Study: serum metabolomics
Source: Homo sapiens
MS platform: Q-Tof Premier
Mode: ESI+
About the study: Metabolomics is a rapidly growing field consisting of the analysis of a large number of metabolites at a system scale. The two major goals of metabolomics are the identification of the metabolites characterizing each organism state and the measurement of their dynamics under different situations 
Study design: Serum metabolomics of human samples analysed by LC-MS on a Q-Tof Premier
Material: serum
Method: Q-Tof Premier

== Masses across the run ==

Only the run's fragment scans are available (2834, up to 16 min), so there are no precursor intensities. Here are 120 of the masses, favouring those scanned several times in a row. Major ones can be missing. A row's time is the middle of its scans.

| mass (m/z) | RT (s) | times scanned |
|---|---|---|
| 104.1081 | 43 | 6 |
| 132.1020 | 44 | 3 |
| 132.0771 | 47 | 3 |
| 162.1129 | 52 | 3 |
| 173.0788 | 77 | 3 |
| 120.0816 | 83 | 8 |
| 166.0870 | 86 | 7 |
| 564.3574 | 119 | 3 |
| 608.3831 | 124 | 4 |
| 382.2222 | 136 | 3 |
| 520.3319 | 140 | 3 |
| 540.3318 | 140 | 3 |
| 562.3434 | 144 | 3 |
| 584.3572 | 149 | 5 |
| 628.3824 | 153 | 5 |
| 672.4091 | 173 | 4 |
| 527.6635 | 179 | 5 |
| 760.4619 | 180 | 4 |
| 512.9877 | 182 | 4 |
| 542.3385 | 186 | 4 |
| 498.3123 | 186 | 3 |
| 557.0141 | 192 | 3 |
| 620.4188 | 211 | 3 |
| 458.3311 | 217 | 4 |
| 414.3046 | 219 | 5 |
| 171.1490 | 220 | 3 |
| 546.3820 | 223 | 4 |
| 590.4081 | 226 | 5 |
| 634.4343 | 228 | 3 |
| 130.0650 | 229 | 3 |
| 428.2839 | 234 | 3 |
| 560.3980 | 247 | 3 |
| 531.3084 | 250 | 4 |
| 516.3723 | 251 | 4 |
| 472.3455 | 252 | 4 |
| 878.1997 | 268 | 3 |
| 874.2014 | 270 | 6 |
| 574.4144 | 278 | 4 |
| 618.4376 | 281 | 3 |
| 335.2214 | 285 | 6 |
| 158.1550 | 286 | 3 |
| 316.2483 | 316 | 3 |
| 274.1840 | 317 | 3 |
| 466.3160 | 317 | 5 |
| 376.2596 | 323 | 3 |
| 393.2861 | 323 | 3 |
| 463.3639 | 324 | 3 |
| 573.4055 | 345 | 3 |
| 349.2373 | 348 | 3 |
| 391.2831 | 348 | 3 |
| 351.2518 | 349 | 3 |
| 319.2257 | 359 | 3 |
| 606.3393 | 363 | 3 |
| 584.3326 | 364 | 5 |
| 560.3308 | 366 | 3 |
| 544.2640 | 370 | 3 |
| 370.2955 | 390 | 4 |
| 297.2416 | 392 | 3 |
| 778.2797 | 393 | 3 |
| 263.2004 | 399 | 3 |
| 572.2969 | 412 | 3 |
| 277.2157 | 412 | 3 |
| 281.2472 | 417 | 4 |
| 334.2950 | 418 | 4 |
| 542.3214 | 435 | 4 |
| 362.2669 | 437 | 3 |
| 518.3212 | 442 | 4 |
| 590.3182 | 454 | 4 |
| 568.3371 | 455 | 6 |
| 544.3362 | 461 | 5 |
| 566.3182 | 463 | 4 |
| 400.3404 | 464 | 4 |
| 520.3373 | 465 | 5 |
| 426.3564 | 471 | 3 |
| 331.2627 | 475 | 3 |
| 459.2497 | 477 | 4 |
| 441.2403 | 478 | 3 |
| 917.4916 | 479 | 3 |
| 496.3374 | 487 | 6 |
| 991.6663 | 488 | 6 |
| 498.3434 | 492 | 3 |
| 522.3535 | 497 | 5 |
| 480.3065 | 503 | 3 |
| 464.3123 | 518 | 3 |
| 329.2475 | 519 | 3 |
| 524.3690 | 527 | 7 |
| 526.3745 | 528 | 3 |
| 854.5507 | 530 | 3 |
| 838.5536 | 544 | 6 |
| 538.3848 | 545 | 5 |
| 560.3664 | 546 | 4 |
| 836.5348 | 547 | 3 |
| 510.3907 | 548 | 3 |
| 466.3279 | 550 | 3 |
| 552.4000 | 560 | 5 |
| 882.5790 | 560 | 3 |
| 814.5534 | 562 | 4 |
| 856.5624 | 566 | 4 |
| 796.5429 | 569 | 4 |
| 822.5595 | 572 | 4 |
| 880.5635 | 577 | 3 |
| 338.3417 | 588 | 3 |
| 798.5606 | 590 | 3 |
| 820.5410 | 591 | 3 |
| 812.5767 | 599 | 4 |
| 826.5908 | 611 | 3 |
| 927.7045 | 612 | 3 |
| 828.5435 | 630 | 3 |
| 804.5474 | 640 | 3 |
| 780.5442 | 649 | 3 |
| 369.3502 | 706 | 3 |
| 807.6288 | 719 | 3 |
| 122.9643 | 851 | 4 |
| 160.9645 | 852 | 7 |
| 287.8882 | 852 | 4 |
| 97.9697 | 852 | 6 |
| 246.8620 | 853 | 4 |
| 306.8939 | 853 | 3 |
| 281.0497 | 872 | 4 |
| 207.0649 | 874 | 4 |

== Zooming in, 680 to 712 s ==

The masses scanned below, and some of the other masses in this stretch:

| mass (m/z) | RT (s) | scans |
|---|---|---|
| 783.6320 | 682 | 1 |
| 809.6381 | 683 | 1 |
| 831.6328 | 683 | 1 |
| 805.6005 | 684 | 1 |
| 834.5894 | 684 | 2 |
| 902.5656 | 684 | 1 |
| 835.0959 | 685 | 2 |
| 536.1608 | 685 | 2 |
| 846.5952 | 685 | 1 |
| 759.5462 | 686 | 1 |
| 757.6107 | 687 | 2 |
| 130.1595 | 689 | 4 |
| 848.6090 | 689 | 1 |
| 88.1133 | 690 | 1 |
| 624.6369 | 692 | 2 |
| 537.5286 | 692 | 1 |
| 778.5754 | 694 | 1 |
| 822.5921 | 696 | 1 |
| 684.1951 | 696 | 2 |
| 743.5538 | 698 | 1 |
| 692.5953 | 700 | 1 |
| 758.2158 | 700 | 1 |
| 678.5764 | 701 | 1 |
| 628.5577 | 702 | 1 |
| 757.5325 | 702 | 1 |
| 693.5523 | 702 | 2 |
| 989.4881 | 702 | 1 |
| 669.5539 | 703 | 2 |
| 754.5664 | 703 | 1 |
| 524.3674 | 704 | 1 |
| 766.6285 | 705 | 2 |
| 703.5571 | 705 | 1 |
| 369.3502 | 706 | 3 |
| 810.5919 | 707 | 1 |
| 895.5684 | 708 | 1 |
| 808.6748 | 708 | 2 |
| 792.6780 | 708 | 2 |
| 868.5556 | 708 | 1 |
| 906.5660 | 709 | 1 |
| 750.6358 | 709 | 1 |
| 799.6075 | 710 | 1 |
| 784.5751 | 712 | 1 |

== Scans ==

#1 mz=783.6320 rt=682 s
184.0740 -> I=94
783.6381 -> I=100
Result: Lipid: SM 40:3;O2 (C45H87N2O6P, [M+H]+).
Peak assignments: m/z 783.6381 precursor; m/z 184.0740 C5H15NO4P+

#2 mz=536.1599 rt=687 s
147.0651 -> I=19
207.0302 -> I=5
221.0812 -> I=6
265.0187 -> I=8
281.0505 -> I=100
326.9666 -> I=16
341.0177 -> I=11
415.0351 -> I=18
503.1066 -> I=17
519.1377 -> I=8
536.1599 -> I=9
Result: Reads as siloxane background ion.

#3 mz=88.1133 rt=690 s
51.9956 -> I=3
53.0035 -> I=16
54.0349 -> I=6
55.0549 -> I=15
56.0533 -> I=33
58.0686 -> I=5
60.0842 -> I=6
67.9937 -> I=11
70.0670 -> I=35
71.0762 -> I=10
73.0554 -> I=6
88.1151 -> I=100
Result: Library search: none. No formula scored well.

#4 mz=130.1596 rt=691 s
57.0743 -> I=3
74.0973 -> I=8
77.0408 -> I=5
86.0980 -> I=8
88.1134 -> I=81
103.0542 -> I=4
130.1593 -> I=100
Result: Ion formula C8H20N+; adduct and structure open.
Peak assignments: m/z 130.1593 precursor; m/z 88.1134 C5H14N+ (C3H6 lost); m/z 86.0980 C5H12N+ (C3H8 lost); m/z 74.0973 C4H12N+ (C4H8 lost)

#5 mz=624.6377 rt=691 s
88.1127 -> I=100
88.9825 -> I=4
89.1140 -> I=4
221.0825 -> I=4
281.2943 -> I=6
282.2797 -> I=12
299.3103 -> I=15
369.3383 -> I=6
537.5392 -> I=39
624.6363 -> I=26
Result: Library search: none. Formula candidates: C44H82N+, score 0.19. Low-mass fragments fit 88.1127 C5H14N+.

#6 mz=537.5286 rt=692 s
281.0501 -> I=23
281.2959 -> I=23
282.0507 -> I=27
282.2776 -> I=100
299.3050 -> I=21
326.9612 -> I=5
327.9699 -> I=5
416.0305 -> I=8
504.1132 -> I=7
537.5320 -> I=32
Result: Ion formula C34H69N2O2+; adduct and structure open. A better scan would help confirm this.

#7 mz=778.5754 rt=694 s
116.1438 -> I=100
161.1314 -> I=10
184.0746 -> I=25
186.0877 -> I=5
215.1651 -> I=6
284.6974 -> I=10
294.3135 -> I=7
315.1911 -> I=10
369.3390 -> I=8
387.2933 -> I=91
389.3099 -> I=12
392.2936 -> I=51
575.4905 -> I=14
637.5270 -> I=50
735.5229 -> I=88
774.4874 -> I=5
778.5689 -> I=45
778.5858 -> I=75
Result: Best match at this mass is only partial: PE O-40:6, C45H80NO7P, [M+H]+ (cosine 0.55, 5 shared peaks). No formula scored well. Low-mass fragments fit 116.1438 C7H18N+.

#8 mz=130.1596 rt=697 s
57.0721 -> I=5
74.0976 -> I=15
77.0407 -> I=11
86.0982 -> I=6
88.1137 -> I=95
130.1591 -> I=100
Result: Ion formula C8H20N+; adduct and structure open.
Peak assignments: m/z 130.1591 precursor; m/z 88.1137 C5H14N+ (C3H6 lost); m/z 86.0982 C5H12N+ (C3H8 lost); m/z 74.0976 C4H12N+ (C4H8 lost)

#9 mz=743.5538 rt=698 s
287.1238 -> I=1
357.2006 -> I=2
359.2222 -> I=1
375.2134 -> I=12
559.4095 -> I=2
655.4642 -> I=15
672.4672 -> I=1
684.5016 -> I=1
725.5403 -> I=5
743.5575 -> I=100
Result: Best ion formula, uncertain: C47H76NaO5+. This ion alone may not settle the call.

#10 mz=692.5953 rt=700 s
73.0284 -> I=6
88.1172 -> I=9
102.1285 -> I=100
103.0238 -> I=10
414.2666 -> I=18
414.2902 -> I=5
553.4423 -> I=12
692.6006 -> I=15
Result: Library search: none. No formula scored well. Low-mass fragments fit 102.1285 C6H16N+, 73.0284 C3H5O2+.

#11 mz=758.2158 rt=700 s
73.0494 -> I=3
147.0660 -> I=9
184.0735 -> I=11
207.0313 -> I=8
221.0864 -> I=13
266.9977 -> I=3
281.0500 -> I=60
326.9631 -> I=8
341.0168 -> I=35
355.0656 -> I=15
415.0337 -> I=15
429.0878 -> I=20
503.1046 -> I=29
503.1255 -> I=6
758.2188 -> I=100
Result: Reads as siloxane background ion.

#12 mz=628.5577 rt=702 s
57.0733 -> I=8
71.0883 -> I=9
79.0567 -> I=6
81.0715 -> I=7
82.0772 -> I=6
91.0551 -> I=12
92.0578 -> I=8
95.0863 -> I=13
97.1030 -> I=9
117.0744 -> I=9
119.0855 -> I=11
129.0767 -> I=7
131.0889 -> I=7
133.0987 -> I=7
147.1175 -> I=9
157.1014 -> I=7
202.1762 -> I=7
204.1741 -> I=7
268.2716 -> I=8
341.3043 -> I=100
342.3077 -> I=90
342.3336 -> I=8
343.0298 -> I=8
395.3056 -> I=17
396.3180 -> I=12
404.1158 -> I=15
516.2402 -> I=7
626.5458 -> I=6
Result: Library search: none. No formula scored well. Low-mass fragments fit 147.1175 C11H15+, 97.1030 C7H13+, 95.0863 C7H11+, 91.0551 C7H7+, 81.0715 C6H9+.

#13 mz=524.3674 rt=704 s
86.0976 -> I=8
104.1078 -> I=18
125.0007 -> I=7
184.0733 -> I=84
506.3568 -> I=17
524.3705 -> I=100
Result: Level 3: LPC 18:0 | C26H54NO7P | [M+H]+. Branching and the place of the chain on the backbone are not determined.
Peak assignments: m/z 524.3705 precursor; m/z 184.0733 C5H15NO4P+; m/z 125.0007 C2H6O4P+; m/z 104.1078 C5H14NO+; m/z 86.0976 C5H12N+

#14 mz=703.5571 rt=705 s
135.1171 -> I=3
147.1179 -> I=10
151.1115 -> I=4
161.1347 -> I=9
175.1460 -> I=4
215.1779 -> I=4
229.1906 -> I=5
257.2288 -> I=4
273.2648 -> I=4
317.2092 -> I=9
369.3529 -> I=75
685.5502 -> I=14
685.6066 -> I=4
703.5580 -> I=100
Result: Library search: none. No formula scored well. Losses from the precursor: H2O to 685.5502. Low-mass fragments fit 147.1179 C11H15+.

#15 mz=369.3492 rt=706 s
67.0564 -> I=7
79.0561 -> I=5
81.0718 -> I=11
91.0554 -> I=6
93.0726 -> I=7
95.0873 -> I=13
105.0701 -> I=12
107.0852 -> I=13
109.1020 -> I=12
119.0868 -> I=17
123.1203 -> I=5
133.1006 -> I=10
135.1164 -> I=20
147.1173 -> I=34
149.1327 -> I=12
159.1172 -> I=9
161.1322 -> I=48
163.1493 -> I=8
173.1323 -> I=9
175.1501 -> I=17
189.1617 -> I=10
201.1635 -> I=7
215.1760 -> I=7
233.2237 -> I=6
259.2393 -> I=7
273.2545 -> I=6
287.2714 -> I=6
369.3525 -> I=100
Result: Ion formula C27H45+; adduct and structure open.
Peak assignments: m/z 369.3525 precursor; m/z 201.1635 C15H21+ (C12H24 lost); m/z 175.1501 C13H19+ (C14H26 lost); m/z 173.1323 C13H17+ (C14H28 lost); m/z 163.1493 C12H19+; m/z 161.1322 C12H17+; m/z 159.1172 C12H15+; m/z 149.1327 C11H17+; m/z 147.1173 C11H15+; m/z 135.1164 C10H15+; m/z 133.1006 C10H13+; m/z 119.0868 C9H11+; m/z 109.1020 C8H13+; m/z 107.0852 C8H11+; m/z 105.0701 C8H9+; m/z 95.0873 C7H11+; m/z 91.0554 C7H7+

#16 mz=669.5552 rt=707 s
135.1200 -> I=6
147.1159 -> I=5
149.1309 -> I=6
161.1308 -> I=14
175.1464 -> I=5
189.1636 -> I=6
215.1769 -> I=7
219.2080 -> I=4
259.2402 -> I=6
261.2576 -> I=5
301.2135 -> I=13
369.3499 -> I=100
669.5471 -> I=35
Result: A weak lead: CE 18:3, C45H74O2, [M+Na]+.
Peak assignments: m/z 301.2135 C18H30NaO2+

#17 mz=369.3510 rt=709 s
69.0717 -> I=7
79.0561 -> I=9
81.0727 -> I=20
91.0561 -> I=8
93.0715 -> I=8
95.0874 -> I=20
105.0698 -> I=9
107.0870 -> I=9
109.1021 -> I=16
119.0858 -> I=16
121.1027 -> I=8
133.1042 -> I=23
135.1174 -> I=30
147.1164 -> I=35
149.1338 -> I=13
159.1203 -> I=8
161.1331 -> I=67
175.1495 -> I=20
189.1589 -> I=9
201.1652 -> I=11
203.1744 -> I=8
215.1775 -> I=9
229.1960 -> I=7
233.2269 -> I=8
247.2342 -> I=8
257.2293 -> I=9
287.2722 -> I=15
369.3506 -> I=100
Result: Ion formula C27H45+; adduct and structure open.
Peak assignments: m/z 369.3506 precursor; m/z 287.2722 C21H35+ (C6H10 lost); m/z 257.2293 C19H29+ (C8H16 lost); m/z 233.2269 C17H29+ (C10H16 lost); m/z 229.1960 C17H25+ (C10H20 lost); m/z 201.1652 C15H21+ (C12H24 lost); m/z 175.1495 C13H19+ (C14H26 lost); m/z 161.1331 C12H17+; m/z 149.1338 C11H17+; m/z 147.1164 C11H15+; m/z 135.1174 C10H15+; m/z 121.1027 C9H13+; m/z 119.0858 C9H11+; m/z 109.1021 C8H13+; m/z 107.0870 C8H11+; m/z 105.0698 C8H9+; m/z 93.0715 C7H9+; m/z 91.0561 C7H7+

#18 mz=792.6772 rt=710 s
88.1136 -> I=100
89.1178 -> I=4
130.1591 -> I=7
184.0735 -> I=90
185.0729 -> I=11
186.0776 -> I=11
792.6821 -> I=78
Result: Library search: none. No formula scored well. Low-mass fragments fit 130.1591 C8H20N+, 88.1136 C5H14N+.

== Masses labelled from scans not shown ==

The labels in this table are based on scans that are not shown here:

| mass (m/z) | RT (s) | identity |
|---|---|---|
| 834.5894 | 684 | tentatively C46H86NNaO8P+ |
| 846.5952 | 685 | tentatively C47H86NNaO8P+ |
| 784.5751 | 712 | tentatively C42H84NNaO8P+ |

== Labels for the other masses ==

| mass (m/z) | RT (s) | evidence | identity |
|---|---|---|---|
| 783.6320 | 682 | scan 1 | SM 40:3;O2, C45H87N2O6P [M+H]+ |
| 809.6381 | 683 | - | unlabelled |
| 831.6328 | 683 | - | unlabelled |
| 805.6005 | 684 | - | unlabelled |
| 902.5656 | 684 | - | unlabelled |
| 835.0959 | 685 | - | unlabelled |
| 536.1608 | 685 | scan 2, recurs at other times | probably a siloxane background ion (perhaps background, or a peak's tail) |
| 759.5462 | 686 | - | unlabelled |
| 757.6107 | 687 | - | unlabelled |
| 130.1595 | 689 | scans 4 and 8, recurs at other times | C8H20N+ (perhaps background, or a peak's tail) |
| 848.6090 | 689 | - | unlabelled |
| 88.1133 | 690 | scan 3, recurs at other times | unlabelled (perhaps background, or a peak's tail) |
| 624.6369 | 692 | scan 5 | unlabelled |
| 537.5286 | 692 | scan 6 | probably C34H69N2O2+ |
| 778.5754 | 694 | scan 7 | unlabelled |
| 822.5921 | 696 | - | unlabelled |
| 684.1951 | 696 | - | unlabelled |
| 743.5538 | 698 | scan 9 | tentatively C47H76NaO5+ |
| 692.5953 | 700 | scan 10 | unlabelled |
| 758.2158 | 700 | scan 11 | probably a siloxane background ion |
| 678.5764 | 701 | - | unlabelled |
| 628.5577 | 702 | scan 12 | unlabelled |
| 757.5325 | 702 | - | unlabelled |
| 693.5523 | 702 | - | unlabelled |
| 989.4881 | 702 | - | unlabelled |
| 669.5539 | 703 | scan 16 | tentatively CE 18:3, C45H74O2 [M+Na]+ |
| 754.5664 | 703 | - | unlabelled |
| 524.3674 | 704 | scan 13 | LPC 18:0, C26H54NO7P [M+H]+ |
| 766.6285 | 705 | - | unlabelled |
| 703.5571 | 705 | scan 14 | unlabelled |
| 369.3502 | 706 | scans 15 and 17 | C27H45+ |
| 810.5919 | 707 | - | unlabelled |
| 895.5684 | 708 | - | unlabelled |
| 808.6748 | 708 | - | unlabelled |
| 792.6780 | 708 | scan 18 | unlabelled |
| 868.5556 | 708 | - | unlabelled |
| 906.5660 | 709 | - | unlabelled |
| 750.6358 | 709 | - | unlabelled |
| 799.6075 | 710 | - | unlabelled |